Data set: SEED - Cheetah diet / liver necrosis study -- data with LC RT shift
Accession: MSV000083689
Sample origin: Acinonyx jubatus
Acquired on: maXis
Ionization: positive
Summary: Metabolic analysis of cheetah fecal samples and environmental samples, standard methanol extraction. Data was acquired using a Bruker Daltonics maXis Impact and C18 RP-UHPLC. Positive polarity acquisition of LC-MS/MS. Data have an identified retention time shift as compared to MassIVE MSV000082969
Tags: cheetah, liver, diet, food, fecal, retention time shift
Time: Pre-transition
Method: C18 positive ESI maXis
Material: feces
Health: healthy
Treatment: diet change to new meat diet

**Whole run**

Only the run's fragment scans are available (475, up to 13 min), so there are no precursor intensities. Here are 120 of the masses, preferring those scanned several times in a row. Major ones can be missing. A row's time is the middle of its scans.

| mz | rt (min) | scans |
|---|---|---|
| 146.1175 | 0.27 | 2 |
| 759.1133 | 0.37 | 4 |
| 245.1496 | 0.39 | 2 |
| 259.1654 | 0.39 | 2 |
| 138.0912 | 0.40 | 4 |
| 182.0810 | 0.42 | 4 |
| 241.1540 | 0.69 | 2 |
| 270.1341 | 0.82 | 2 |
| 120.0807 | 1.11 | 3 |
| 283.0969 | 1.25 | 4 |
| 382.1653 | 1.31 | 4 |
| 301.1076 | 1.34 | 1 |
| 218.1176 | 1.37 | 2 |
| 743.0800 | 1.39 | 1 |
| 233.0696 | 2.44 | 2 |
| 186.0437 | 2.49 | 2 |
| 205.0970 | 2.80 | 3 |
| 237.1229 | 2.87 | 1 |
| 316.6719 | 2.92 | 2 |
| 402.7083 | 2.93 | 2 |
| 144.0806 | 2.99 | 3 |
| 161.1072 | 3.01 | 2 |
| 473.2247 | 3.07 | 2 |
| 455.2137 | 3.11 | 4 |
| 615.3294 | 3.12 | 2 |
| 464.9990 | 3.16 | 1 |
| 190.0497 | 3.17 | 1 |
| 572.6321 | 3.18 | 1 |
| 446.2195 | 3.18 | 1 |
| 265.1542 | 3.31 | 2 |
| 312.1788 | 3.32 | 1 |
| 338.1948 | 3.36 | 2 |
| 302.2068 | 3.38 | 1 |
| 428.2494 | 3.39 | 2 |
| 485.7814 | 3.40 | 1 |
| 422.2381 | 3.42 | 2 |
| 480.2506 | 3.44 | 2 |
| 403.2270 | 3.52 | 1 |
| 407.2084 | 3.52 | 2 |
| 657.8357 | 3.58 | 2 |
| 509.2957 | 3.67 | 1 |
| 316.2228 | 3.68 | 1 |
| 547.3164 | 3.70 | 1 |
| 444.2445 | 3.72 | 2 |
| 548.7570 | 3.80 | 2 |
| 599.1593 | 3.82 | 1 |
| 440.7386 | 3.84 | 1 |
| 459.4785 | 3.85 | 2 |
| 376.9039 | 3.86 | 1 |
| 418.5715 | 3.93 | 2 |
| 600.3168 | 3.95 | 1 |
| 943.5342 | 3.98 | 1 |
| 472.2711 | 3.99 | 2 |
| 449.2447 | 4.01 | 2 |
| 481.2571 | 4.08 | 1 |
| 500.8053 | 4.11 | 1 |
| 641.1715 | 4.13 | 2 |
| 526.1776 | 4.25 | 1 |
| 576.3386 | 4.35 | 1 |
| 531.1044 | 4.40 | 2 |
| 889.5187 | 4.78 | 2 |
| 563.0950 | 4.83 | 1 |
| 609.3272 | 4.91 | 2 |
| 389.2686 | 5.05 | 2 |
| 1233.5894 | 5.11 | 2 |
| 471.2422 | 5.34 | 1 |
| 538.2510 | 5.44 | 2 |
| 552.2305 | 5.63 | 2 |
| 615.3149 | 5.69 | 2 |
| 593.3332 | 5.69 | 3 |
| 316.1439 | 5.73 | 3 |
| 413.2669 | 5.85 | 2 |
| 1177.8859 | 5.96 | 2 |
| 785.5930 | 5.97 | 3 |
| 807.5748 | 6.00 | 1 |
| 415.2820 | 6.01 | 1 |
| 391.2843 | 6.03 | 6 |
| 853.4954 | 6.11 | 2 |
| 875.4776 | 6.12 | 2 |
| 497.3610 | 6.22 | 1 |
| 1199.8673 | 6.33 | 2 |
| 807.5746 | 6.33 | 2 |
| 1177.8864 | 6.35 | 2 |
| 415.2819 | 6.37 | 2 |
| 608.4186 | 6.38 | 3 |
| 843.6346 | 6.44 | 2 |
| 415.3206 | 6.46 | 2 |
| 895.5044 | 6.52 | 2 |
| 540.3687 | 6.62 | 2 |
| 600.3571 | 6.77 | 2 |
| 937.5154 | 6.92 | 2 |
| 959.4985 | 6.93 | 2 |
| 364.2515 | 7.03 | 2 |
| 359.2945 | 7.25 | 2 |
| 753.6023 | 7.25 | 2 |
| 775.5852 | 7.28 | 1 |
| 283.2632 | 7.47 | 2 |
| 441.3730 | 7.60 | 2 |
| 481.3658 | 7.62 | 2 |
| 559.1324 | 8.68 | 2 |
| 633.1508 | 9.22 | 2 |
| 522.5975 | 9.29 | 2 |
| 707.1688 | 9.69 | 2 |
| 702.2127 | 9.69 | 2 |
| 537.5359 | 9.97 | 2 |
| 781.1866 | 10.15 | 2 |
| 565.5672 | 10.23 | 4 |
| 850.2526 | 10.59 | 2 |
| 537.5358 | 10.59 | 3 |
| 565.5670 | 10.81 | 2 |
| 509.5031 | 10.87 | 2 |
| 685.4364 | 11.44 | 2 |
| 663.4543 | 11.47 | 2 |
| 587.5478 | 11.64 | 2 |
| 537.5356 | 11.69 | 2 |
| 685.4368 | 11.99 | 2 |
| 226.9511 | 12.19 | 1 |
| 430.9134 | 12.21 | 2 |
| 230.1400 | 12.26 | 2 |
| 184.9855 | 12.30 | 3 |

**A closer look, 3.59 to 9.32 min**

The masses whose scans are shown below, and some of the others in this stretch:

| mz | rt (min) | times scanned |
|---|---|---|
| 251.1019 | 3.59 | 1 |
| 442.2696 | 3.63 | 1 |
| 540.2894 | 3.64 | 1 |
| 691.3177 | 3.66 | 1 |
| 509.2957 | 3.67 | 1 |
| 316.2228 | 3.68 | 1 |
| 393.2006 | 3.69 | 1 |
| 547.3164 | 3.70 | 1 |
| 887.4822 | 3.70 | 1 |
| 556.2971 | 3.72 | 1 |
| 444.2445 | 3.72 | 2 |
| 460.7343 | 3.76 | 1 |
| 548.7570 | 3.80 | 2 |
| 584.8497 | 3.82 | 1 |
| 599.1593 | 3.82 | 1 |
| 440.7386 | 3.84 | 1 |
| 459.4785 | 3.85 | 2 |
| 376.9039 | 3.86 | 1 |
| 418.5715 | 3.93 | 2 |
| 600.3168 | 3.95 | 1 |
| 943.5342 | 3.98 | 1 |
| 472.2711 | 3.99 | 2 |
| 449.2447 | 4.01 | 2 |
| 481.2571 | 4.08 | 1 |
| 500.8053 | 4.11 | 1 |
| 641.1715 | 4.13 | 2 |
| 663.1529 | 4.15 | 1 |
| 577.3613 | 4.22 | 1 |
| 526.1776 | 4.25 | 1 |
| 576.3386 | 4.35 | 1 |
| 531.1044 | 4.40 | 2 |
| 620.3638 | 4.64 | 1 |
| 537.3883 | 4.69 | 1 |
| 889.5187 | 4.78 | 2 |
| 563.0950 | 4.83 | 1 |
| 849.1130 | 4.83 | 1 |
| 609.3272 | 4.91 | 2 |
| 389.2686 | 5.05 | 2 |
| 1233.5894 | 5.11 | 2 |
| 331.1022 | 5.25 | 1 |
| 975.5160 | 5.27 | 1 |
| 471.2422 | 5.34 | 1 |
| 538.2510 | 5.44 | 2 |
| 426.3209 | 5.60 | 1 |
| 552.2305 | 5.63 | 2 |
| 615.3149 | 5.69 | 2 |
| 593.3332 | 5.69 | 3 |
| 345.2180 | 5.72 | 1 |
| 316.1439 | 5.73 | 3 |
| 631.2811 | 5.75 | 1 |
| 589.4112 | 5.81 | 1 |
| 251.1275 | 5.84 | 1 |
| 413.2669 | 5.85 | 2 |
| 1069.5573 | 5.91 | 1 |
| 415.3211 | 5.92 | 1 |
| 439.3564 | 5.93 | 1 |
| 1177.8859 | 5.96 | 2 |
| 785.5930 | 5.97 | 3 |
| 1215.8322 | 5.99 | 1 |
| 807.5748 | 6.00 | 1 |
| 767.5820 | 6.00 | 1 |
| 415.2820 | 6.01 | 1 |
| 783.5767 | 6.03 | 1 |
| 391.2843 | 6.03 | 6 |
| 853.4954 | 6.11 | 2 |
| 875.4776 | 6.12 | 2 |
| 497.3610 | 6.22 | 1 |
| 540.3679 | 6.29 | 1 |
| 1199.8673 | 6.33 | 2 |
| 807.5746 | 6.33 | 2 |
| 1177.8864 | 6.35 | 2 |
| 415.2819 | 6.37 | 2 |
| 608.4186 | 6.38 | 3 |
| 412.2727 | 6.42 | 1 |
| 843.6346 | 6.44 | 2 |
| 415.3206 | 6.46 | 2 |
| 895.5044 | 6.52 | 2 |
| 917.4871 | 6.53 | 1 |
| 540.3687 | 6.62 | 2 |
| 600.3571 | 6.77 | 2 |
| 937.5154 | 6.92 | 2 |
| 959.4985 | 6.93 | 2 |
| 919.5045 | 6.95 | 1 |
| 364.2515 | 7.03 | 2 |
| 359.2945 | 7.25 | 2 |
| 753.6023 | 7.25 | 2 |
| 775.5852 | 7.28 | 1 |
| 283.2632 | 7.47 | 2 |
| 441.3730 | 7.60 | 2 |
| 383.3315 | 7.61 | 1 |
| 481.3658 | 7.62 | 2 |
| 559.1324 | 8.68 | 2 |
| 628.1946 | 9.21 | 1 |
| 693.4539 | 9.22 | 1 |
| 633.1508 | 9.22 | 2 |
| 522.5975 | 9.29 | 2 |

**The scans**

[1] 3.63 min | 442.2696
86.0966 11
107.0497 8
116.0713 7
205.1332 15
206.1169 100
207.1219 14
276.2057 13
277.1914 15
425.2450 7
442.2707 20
Likely formula C25H35N3O4 ([M+H]+, ion C25H36N3O4+). Likely class: Phenols.
Structure candidates for C25H35N3O4 [M+H]+, most likely first:
  NCCCCN(CCCNC(=O)CCc1ccc(O)cc1)C(=O)CCc1ccc(O)cc1 (in silico) (0.11)
  O=C(CCc1ccc(O)cc1)NCCCCNCCCNC(=O)CCc1ccc(O)cc1 (in silico) (0.05)
  other (0.84)
Fragment ions:
  86.0966 C5H12N+
  107.0497 C7H7O+
  116.0713 C5H10NO2+
  205.1332 C12H17N2O+
  206.1169 C12H16NO2+
  277.1914 C16H25N2O2+
  442.2707 precursor

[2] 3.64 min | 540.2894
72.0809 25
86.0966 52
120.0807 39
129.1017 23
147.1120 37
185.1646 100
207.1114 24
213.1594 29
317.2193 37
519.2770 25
By mass alone: 120.0807 C8H10N+, 86.0966 C5H12N+, 72.0809 C4H10N+. Possible markers: 120.0807 (phenylalanine immonium), 86.0966 (leucine or isoleucine immonium).

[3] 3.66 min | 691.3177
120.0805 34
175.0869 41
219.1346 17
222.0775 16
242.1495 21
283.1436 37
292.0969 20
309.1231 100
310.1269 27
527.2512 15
Ion formula probably C33H47N4O12+.
Fragment ions:
  120.0805 C8H10N+
  175.0869 C10H11N2O+
  219.1346 C9H19N2O4+
  242.1495 C11H20N3O3+
  283.1436 C17H19N2O2+
  292.0969 C18H14NO3+
  309.1231 C18H17N2O3+

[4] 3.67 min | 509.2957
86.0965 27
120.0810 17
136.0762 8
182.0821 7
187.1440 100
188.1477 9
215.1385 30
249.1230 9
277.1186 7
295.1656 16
Likely formula C25H40N4O7 ([M+H]+, ion C25H41N4O7+).
Fragment ions:
  86.0965 C5H12N+
  120.0810 C8H10N+
  136.0762 C8H10NO+
  187.1440 C9H19N2O2+
  215.1385 C10H19N2O3+
  249.1230 C13H17N2O3+
  277.1186 C14H17N2O4+
  295.1656 C15H23N2O4+

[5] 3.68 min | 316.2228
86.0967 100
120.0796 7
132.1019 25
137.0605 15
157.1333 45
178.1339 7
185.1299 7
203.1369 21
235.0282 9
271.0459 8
Ion formula probably C15H30N3O4+. This scan alone may not settle the call.
Fragment ions:
  86.0967 C5H12N+
  132.1019 C6H14NO2+
  137.0605 C8H9O2+
  157.1333 C8H17N2O+

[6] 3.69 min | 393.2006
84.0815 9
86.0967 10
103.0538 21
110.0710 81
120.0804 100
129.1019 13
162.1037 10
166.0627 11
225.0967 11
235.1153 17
Tentative formulas, best first: C19H26N6NaO2+, score 0.55. The first would be C19H26N6O2 as [M+Na]+. Assuming C19H26N6NaO2+: fragments: 166.0627 C10H9NNa+, 129.1019 C6H13N2O+, 120.0804 C8H10N+, 110.0710 C5H8N3+, 103.0538 C8H7+, 86.0967 C5H12N+, 84.0815 C5H10N+.

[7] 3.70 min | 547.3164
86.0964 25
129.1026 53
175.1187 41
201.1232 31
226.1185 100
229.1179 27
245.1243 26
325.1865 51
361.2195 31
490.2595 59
By mass alone: 129.1026 C6H13N2O+, 86.0964 C5H12N+. Possible markers: 86.0964 (leucine or isoleucine immonium).

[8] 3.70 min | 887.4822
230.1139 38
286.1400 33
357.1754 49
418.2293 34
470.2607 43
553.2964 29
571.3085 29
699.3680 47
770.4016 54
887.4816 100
Ion formula probably C38H67N10O14+.
Fragment ions:
  770.4016 C33H56N9O12+
  887.4816 precursor

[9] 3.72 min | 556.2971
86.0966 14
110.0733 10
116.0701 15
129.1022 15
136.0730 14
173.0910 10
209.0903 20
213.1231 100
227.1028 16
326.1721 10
Likely formula C25H41N5O9 ([M+H]+, ion C25H42N5O9+). This scan alone may not settle the call.
Structure candidates for C25H41N5O9 [M+H]+, most likely first:
  CC(=O)NC(C(=O)NC(C(=O)NC(C(=O)N1CCCC1C(=O)N1CCCC1C(=O)O)C(C)C)C(C)O)C(C)O (in silico) (0.17)
  other (0.83)
Fragment ions:
  86.0966 C5H12N+
  116.0701 C5H10NO2+
  129.1022 C6H13N2O+
  173.0910 C7H13N2O3+
  209.0903 C8H11N5O2+•
  213.1231 C10H17N2O3+
  227.1028 C10H15N2O4+
  326.1721 C17H26O6+•

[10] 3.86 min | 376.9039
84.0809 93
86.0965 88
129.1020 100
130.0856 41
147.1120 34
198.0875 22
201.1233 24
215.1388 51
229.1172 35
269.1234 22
By mass alone: 129.1020 C6H13N2O+, 86.0965 C5H12N+, 84.0809 C5H10N+. Possible markers: 86.0965 (leucine or isoleucine immonium), 84.0809 (lysine or pipecolate immonium).

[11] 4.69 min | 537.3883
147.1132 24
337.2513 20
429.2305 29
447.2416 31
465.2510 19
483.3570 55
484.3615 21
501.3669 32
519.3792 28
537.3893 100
Likely formula C30H52N2O6 ([M+H]+, ion C30H53N2O6+). Likely class: Steroids and steroid derivatives.
Fragment ions:
  147.1132 C6H15N2O2+
  483.3570 C30H47N2O3+ (loss of 3 H2O)
  501.3669 C30H49N2O4+ (loss of 2 H2O)
  519.3792 C30H51N2O5+ (loss of H2O)
  537.3893 precursor

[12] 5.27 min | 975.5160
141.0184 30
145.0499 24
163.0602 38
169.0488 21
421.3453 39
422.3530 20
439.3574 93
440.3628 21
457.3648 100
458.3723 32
Likely formula C48H78O20 ([M+H]+, ion C48H79O20+).
Fragment ions:
  141.0184 C6H5O4+
  145.0499 C6H9O4+
  163.0602 C6H11O5+
  169.0488 C8H9O4+
  421.3453 C30H45O+
  422.3530 C30H46O+•
  439.3574 C30H47O2+

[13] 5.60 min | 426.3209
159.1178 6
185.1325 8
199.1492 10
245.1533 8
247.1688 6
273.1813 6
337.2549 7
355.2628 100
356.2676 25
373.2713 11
[M+NH4]+ of C24H40O5; probably cholic acid, CC(CCC(=O)O)C1CCC2C3C(O)CC4CC(O)CCC4(C)C3CC(O)C12C or a near isomer. Another ion of the same compound would help confirm this.
Fragment ions:
  185.1325 C14H17+
  355.2628 C24H35O2+

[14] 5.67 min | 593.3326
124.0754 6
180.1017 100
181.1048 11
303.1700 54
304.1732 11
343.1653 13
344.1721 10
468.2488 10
[M+H]+ of C33H44N4O6; best candidate, uncertain: Urobilinogen, CCC1=C(C)C(Cc2[nH]c(Cc3[nH]c(CC4NC(=O)C(C)=C4CC)c(C)c3CCC(=O)O)c(CCC(=O)O)c2C)NC1=O.
Structure candidates for C33H44N4O6 [M+H]+, most likely first:
  Urobilinogen, CCC1=C(C)C(Cc2[nH]c(Cc3[nH]c(CC4NC(=O)C(C)=C4CC)c(C)c3CCC(=O)O)c(CCC(=O)O)c2C)NC1=O (0.65)
  CCC1=C(C)C(Cc2[nH]c(Cc3[nH]c(CC4NC(=O)C(CC)=C4C)c(C)c3CCC(=O)O)c(CCC(=O)O)c2C)NC1=O (0.06)
  other (0.29)
Fragment ions:
  124.0754 C7H10NO+
  180.1017 C10H14NO2+
  303.1700 C17H23N2O3+
  343.1653 C19H23N2O4+
  468.2488 C26H34N3O5+

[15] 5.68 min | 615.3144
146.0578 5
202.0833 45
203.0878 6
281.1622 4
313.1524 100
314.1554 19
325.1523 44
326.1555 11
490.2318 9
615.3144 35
Elutes with scan 14, and the two masses fit one molecule, C33H44N4O6, as [M+H]+ there and [M+Na]+ here. Likely Urobilinogen, CCC1=C(C)C(Cc2[nH]c(Cc3[nH]c(CC4NC(=O)C(C)=C4CC)c(C)c3CCC(=O)O)c(CCC(=O)O)c2C)NC1=O (C33H44N4O6, [M+Na]+). Likely class: Tetrapyrroles and derivatives.
Structure candidates for C33H44N4O6 [M+Na]+, most likely first:
  Urobilinogen, CCC1=C(C)C(Cc2[nH]c(Cc3[nH]c(CC4NC(=O)C(C)=C4CC)c(C)c3CCC(=O)O)c(CCC(=O)O)c2C)NC1=O (0.72)
  CCC1=C(C)C(Cc2[nH]c(Cc3[nH]c(CC4NC(=O)C(CC)=C4C)c(C)c3CCC(=O)O)c(CCC(=O)O)c2C)NC1=O (0.08)
  other (0.20)
Fragment ions:
  146.0578 C7H9NNaO+
  202.0833 C10H13NNaO2+
  281.1622 C16H22N2NaO+
  313.1524 C16H22N2NaO3+
  325.1523 C17H22N2NaO3+
  615.3144 precursor

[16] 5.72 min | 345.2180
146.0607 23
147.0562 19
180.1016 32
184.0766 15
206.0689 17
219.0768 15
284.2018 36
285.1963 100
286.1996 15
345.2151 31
Likely formula C20H28N2O3 ([M+H]+, ion C20H29N2O3+). This scan alone may not settle the call.
Fragment ions:
  146.0607 C9H8NO+
  147.0562 C8H7N2O+
  180.1016 C10H14NO2+
  206.0689 C10H10N2O3+•
  219.0768 C11H11N2O3+
  285.1963 C18H25N2O+ (loss of C2H4O2)
  345.2151 precursor

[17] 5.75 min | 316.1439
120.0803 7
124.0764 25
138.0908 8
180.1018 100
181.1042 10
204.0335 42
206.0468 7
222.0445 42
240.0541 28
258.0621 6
Likely calcium adduct ion: CaC13H26NO5+.

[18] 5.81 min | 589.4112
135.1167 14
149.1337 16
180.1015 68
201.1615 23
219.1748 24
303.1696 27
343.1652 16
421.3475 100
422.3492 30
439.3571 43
Likely formula C35H56O7 ([M+H]+, ion C35H57O7+). This scan alone may not settle the call.
Fragment ions:
  135.1167 C10H15+
  219.1748 C15H23O+
  421.3475 C30H45O+
  439.3571 C30H47O2+

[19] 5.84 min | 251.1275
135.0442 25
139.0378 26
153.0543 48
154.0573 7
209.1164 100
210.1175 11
Ion formula probably C14H19O4+. This spectrum alone may not be enough to confirm it.
Fragment ions:
  135.0442 C8H7O2+
  153.0543 C8H9O3+ (loss of C6H10O)
  209.1164 C12H17O3+ (loss of C2H2O)

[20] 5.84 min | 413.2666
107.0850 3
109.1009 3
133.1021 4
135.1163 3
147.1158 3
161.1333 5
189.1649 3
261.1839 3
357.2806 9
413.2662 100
Likely formula C24H38O4 ([M+Na]+, ion C24H38NaO4+).

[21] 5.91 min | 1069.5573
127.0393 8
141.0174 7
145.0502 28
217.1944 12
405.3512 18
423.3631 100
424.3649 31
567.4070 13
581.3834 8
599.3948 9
[M+H]+ of C54H84O21; probably Soyasaponin bg, CC1=C(O)C(=O)CC(OC2CC(C)(C)CC3C4=CCC5C6(C)CCC(OC7OC(C(=O)O)C(O)C(O)C7OC7OC(CO)C(O)C(O)C7OC7OC(C)C(O)C(O)C7O)C(C)(CO)C6CCC5(C)C4(C)CCC23C)O1 or a near isomer.
Fragment ions:
  127.0393 C6H7O3+
  141.0174 C6H5O4+
  145.0502 C6H9O4+
  217.1944 C16H25+
  405.3512 C30H45+
  423.3631 C30H47O+
  599.3948 C36H55O7+

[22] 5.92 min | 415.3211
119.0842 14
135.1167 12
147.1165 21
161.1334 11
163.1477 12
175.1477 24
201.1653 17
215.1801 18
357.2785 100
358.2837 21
[M+H-2H2O]+ of C27H46O5; a weak lead is CC(CCC(=O)OCCCO)C1CCC2C3CCC4CC(O)CCC4(C)C3CC(O)C12C or something close to it. Likely class: Steroids and steroid derivatives.
Structure candidates, most likely first:
  CC(CCC(=O)OCCCO)C1CCC2C3CCC4CC(O)CCC4(C)C3CC(O)C12C as [M+H-2H2O]+ (0.31)
  CC(CCC(=O)OCCCO)C1CCC2C3C(O)CC4CC(O)CCC4(C)C3CCC12C as [M+H-2H2O]+ (0.14)
  C=CCOC(=O)CCC(C)C1CCC2C3CCC4CC(O)CCC4(C)C3CC(O)C12C as [M+H-H2O]+ (0.07)
  COCCOC(=O)CCC(C)C1CCC2C3CCC4CC(O)CCC4(C)C3CC(O)C12C as [M+H-2H2O]+ (0.03)
  other (0.45)
Fragment ions:
  135.1167 C10H15+
  147.1165 C11H15+
  163.1477 C12H19+
  175.1477 C13H19+
  215.1801 C16H23+
  357.2785 C24H37O2+ (loss of C3H6O)

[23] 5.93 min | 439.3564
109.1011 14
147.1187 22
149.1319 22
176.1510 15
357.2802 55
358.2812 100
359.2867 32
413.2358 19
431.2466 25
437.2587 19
Ion formula C30H47O2+; adduct and structure open. This scan alone may not settle the call. Some main peaks are unassigned, so the spectrum may be mixed.

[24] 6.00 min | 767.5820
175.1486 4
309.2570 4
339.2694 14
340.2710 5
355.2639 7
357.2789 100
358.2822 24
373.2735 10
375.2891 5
Likely formula C48H78O7 ([M+H]+, ion C48H79O7+).
Structure candidates for C48H78O7 [M+H]+, most likely first:
  CC(CCC(=O)OC1CCC2(C)C(C1)CC(O)C1C2CCC2(C)C(C(C)CCC(=O)O)CCC12)C1CCC2C3C(O)CC4CC(O)CCC4(C)C3CCC12C (0.12)
  CC(CCC(=O)OC1CCC2(C)C(CCC3C2CC(O)C2(C)C(C(C)CCC(=O)O)CCC32)C1)C1CCC2C3CCC4CC(O)CCC4(C)C3CC(O)C12C (0.08)
  CC(CCC(=O)O)C1CCC2C3C(O)CC4CC(OC(=O)CCC(C)C5CCC6C7CCC8CC(O)CCC8(C)C7CC(O)C56C)CCC4(C)C3CCC12C (0.03)
  CC(CCC(=O)OC1CCC2(C)C(C1)CC(O)C1C2CCC2(C)C(C(C)CCC(=O)O)CCC12)C1CCC2C3CC(O)C4CC(O)CCC4(C)C3CCC12C (0.03)
  CC(CCC(=O)OC1CC2CC(O)CCC2(C)C2CCC3(C)C(C(C)CCC(=O)O)CCC3C12)C1CCC2C3C(O)CC4CC(O)CCC4(C)C3CCC12C (0.03)
  other (0.71)
Fragment ions:
  175.1486 C13H19+
  309.2570 C23H33+
  355.2639 C24H35O2+
  357.2789 C24H37O2+
  373.2735 C24H37O3+
  375.2891 C24H39O3+

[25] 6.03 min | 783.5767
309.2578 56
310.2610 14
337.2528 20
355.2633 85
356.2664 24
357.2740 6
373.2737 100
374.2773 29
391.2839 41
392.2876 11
[M+H]+ of C48H78O8; a weak lead is CC(CCC(=O)O)C1CCC2C3C(O)CC4CC(OC(=O)CCC(C)C5CCC6C7C(O)CC8CC(O)CCC8(C)C7CC(O)C56C)CCC4(C)C3CCC12C or something close to it. This scan alone may not settle the call.
Structure candidates for C48H78O8 [M+H]+, most likely first:
  CC(CCC(=O)O)C1CCC2C3C(O)CC4CC(OC(=O)CCC(C)C5CCC6C7C(O)CC8CC(O)CCC8(C)C7CC(O)C56C)CCC4(C)C3CCC12C (0.27)
  CC(CCC(=O)OC1CCC2(C)C(C1)CC(O)C1C2CC(O)C2(C)C(C(C)CCC(=O)O)CCC12)C1CCC2C3CCC4CC(O)CCC4(C)C3CC(O)C12C (0.07)
  CC(CCC(=O)OC1CCC2(C)C(C1)CC(O)C1C2CC(O)C2(C)C(C(C)CCC(=O)O)CCC12)C1CCC2C3C(O)CC4CC(O)CCC4(C)C3CCC12C (0.05)
  other (0.61)
Fragment ions:
  309.2578 C23H33+
  337.2528 C24H33O+
  355.2633 C24H35O2+
  373.2737 C24H37O3+
  391.2839 C24H39O4+

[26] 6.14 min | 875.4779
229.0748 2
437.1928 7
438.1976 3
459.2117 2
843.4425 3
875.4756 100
Likely formula C45H72O15 ([M+Na]+, ion C45H72NaO15+). Another ion of the same compound would help confirm this.
Fragment ions:
  437.1928 C24H30NaO6+
  459.2117 C36H27+
  875.4756 precursor

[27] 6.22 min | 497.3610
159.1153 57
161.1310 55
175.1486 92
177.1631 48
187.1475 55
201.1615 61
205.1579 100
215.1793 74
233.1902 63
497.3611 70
Ion formula probably C32H49O4+. This scan alone may not settle the call.
Fragment ions:
  175.1486 C13H19+
  177.1631 C13H21+
  187.1475 C14H19+
  205.1579 C14H21O+
  215.1793 C16H23+
  233.1902 C16H25O+
  497.3611 precursor

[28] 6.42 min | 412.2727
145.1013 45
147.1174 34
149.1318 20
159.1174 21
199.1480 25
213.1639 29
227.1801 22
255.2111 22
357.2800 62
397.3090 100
By mass alone: 149.1318 C11H17+, 145.1013 C11H13+.

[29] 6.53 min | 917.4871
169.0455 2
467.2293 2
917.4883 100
Ion formula probably C47H74NaO16+. This scan alone may not settle the call.

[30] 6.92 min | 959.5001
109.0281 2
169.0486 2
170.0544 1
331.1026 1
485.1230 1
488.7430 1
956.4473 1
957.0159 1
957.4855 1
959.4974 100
Likely formula C49H76O17 ([M+Na]+, ion C49H76NaO17+). Another ion of the same compound would help confirm this.
Fragment ions:
  109.0281 C6H5O2+
  169.0486 C8H9O4+
  331.1026 C14H19O9+
  485.1230 C28H21O8+
  959.4974 precursor

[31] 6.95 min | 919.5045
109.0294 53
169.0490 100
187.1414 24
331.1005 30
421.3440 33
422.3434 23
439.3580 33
Ion formula probably C49H75O16+. Another ion of the same compound would help confirm this.

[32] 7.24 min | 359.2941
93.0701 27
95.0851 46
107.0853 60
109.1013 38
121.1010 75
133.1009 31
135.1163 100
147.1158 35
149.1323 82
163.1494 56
[M+H-H2O]+ of C24H40O3; best candidate, uncertain: Lithocholic acid, CC(CCC(=O)O)C1CCC2C3CCC4CC(O)CCC4(C)C3CCC12C. Likely class: Steroids and steroid derivatives.
Structure candidates for C24H40O3 [M+H-H2O]+, most likely first:
  Lithocholic acid, CC(CCC(=O)O)C1CCC2C3CCC4CC(O)CCC4(C)C3CCC12C (0.60)
  CC(CCC(=O)O)C1CCC2C3CCC4CCCC(O)C4(C)C3CCC12C (0.04)
  7alpha-Hydroxy-5beta-cholan-24-oic Acid, CC(CCC(=O)O)C1CCC2C3C(O)CC4CCCCC4(C)C3CCC12C (0.03)
  other (0.33)
Fragment ions:
  93.0701 C7H9+
  95.0851 C7H11+
  107.0853 C8H11+
  109.1013 C8H13+
  121.1010 C9H13+
  133.1009 C10H13+
  135.1163 C10H15+
  147.1158 C11H15+
  149.1323 C11H17+

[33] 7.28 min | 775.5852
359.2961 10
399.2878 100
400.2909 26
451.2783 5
Elutes with scan 32, and together they fit one molecule, C24H40O3, as [M+H-H2O]+ there and [2M+Na]+ here. So this ion is probably C48H80NaO6+.

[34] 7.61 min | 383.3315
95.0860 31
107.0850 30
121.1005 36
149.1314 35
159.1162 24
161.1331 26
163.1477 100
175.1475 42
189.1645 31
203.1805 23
Likely formula C27H42O ([M+H]+, ion C27H43O+). Likely class: Steroids and steroid derivatives.
Fragment ions:
  95.0860 C7H11+
  107.0850 C8H11+
  121.1005 C9H13+
  149.1314 C11H17+
  159.1162 C12H15+
  161.1331 C12H17+
  163.1477 C12H19+
  175.1475 C13H19+
  189.1645 C14H21+

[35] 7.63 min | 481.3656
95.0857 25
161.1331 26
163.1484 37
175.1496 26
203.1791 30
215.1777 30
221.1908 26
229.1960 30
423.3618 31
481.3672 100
Likely formula C30H50O3 ([M+Na]+, ion C30H50NaO3+).
Fragment ions:
  95.0857 C7H11+
  161.1331 C12H17+
  163.1484 C12H19+
  203.1791 C15H23+
  221.1908 C15H25O+
  423.3618 C30H47O+
  481.3672 precursor

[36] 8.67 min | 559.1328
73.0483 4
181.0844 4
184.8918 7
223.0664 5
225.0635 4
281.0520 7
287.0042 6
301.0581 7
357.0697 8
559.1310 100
Reads as siloxane background ion. This scan alone may not settle the call.

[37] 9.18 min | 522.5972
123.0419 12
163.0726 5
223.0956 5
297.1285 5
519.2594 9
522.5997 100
Ion formula probably C36H76N+.

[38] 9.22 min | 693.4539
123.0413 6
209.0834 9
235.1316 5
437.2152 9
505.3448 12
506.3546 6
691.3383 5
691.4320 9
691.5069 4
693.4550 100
Ion formula C37H66NaO10+; adduct and structure open. This scan alone may not settle the call.

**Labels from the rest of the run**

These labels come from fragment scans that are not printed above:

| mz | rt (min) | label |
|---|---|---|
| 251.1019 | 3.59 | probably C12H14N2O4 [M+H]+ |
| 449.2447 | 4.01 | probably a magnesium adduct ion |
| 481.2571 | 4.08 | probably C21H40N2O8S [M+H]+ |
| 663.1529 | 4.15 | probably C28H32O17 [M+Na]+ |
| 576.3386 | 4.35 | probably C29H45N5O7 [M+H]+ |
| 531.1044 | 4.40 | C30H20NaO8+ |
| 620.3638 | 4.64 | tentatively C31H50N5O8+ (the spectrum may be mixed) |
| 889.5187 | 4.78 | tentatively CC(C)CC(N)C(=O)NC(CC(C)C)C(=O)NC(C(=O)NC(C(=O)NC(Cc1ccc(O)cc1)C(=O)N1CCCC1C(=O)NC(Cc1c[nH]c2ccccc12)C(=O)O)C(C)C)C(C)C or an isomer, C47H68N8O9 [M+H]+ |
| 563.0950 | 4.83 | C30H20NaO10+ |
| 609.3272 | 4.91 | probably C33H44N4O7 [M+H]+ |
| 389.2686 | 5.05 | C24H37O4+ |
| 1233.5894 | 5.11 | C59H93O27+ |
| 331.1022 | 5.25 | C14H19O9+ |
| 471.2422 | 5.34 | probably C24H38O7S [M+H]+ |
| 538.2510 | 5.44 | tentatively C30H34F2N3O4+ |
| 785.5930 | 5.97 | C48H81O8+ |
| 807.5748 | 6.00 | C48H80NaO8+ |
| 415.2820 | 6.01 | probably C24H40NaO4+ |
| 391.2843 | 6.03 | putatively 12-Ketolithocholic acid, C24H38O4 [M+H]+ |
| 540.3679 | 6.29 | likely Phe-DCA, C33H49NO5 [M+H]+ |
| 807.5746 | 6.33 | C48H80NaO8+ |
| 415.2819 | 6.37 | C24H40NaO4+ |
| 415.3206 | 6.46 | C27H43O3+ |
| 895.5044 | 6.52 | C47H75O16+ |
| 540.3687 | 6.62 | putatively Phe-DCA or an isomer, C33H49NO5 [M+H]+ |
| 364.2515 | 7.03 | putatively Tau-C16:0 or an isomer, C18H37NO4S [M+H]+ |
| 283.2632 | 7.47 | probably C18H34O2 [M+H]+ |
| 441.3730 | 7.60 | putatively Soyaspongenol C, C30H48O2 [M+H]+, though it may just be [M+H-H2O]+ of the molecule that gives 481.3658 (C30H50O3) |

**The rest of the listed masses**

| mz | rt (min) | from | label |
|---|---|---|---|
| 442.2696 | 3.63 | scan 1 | probably C25H35N3O4 [M+H]+ |
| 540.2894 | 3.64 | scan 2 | unknown |
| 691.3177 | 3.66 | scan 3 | tentatively C33H47N4O12+ |
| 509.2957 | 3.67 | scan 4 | probably C25H40N4O7 [M+H]+ |
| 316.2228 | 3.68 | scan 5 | tentatively C15H30N3O4+ |
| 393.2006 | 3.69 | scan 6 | unknown |
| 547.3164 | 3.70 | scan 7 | unknown |
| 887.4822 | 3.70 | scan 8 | tentatively C38H67N10O14+ |
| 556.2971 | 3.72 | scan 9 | probably C25H41N5O9 [M+H]+ |
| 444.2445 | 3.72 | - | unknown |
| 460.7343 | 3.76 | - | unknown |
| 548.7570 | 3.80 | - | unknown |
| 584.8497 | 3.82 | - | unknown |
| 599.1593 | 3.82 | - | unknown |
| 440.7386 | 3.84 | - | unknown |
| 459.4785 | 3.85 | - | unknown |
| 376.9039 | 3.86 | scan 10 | unknown |
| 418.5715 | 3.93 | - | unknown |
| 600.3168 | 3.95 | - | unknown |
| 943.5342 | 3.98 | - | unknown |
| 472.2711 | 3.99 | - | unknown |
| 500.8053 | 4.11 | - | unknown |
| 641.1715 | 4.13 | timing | probably [M+H]+ of the molecule that gives 663.1529 (C28H32O17) |
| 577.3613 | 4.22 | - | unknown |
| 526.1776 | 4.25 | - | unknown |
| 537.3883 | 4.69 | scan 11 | probably C30H52N2O6 [M+H]+ |
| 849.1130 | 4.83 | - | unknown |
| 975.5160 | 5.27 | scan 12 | probably C48H78O20 [M+H]+ |
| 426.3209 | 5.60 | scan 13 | likely cholic acid or an isomer, C24H40O5 [M+NH4]+ |
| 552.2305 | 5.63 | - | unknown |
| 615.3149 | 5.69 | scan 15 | likely Urobilinogen, C33H44N4O6 [M+Na]+ |
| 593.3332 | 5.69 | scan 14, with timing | probably [M+H]+ of the molecule that gives 615.3149 (likely Urobilinogen) |
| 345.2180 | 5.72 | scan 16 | probably C20H28N2O3 [M+H]+ |
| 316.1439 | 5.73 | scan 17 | probably a calcium adduct ion |
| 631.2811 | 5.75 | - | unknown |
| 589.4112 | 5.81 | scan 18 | probably C35H56O7 [M+H]+ |
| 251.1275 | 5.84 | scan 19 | tentatively C14H19O4+ |
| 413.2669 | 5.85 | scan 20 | probably C24H38O4 [M+Na]+ |
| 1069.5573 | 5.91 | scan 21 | likely Soyasaponin bg or an isomer, C54H84O21 [M+H]+ |
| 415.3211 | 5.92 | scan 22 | tentatively CC(CCC(=O)OCCCO)C1CCC2C3CCC4CC(O)CCC4(C)C3CC(O)C12C or an isomer, C27H46O5 [M+H-2H2O]+ |
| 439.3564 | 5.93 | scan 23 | probably C30H47O2+ (the spectrum may be mixed) |
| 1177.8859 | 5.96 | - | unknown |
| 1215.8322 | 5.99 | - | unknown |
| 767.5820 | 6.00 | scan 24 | probably C48H78O7 [M+H]+ |
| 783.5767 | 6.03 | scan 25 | tentatively CC(CCC(=O)O)C1CCC2C3C(O)CC4CC(OC(=O)CCC(C)C5CCC6C7C(O)CC8CC(O)CCC8(C)C7CC(O)C56C)CCC4(C)C3CCC12C or an isomer, C48H78O8 [M+H]+ |
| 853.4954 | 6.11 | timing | probably [M+H]+ of the molecule that gives 875.4776 (C45H72O15) |
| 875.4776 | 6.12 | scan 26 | probably C45H72O15 [M+Na]+ |
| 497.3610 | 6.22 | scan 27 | tentatively C32H49O4+ |
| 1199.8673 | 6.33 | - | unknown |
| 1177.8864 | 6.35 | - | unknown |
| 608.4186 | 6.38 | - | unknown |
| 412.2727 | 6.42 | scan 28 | unknown |
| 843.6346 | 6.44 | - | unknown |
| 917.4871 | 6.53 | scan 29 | tentatively C47H74NaO16+ |
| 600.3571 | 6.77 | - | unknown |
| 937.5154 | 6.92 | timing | probably [M+H]+ of the molecule that gives 959.4985 (C49H76O17) |
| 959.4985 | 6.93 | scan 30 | probably C49H76O17 [M+Na]+ |
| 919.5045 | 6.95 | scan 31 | tentatively C49H75O16+ |
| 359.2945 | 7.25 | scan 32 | tentatively Lithocholic acid, C24H40O3 [M+H-H2O]+ |
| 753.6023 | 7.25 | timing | probably [2M+H]+ of the molecule that gives 359.2945 (tentatively Lithocholic acid) |
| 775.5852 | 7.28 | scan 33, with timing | probably [2M+Na]+ of the molecule that gives 359.2945 (tentatively Lithocholic acid) |
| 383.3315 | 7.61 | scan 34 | probably C27H42O [M+H]+ |
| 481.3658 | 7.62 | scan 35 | probably C30H50O3 [M+Na]+ |
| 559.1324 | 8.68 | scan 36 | probably a siloxane background ion |
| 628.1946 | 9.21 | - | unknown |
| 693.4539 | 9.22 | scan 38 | probably C37H66NaO10+ |
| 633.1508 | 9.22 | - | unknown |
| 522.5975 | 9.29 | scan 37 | tentatively C36H76N+ |

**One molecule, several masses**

- At 4.15 min, 2 masses probably come from one molecule, C28H32O17: 663.1529 [M+Na]+ and 641.1715 [M+H]+.
- At 5.69 min, 2 masses probably come from one molecule, likely Urobilinogen (C33H44N4O6): 615.3149 [M+Na]+ and 593.3332 [M+H]+.
- At 6.12 min, 2 masses probably come from one molecule, C45H72O15: 875.4776 [M+Na]+ and 853.4954 [M+H]+.
- At 6.93 min, 2 masses probably come from one molecule, C49H76O17: 959.4985 [M+Na]+ and 937.5154 [M+H]+.
- At 7.25 min, 3 masses probably come from one molecule, tentatively Lithocholic acid (C24H40O3): 359.2945 [M+H-H2O]+, 753.6023 [2M+H]+ and 775.5852 [2M+Na]+.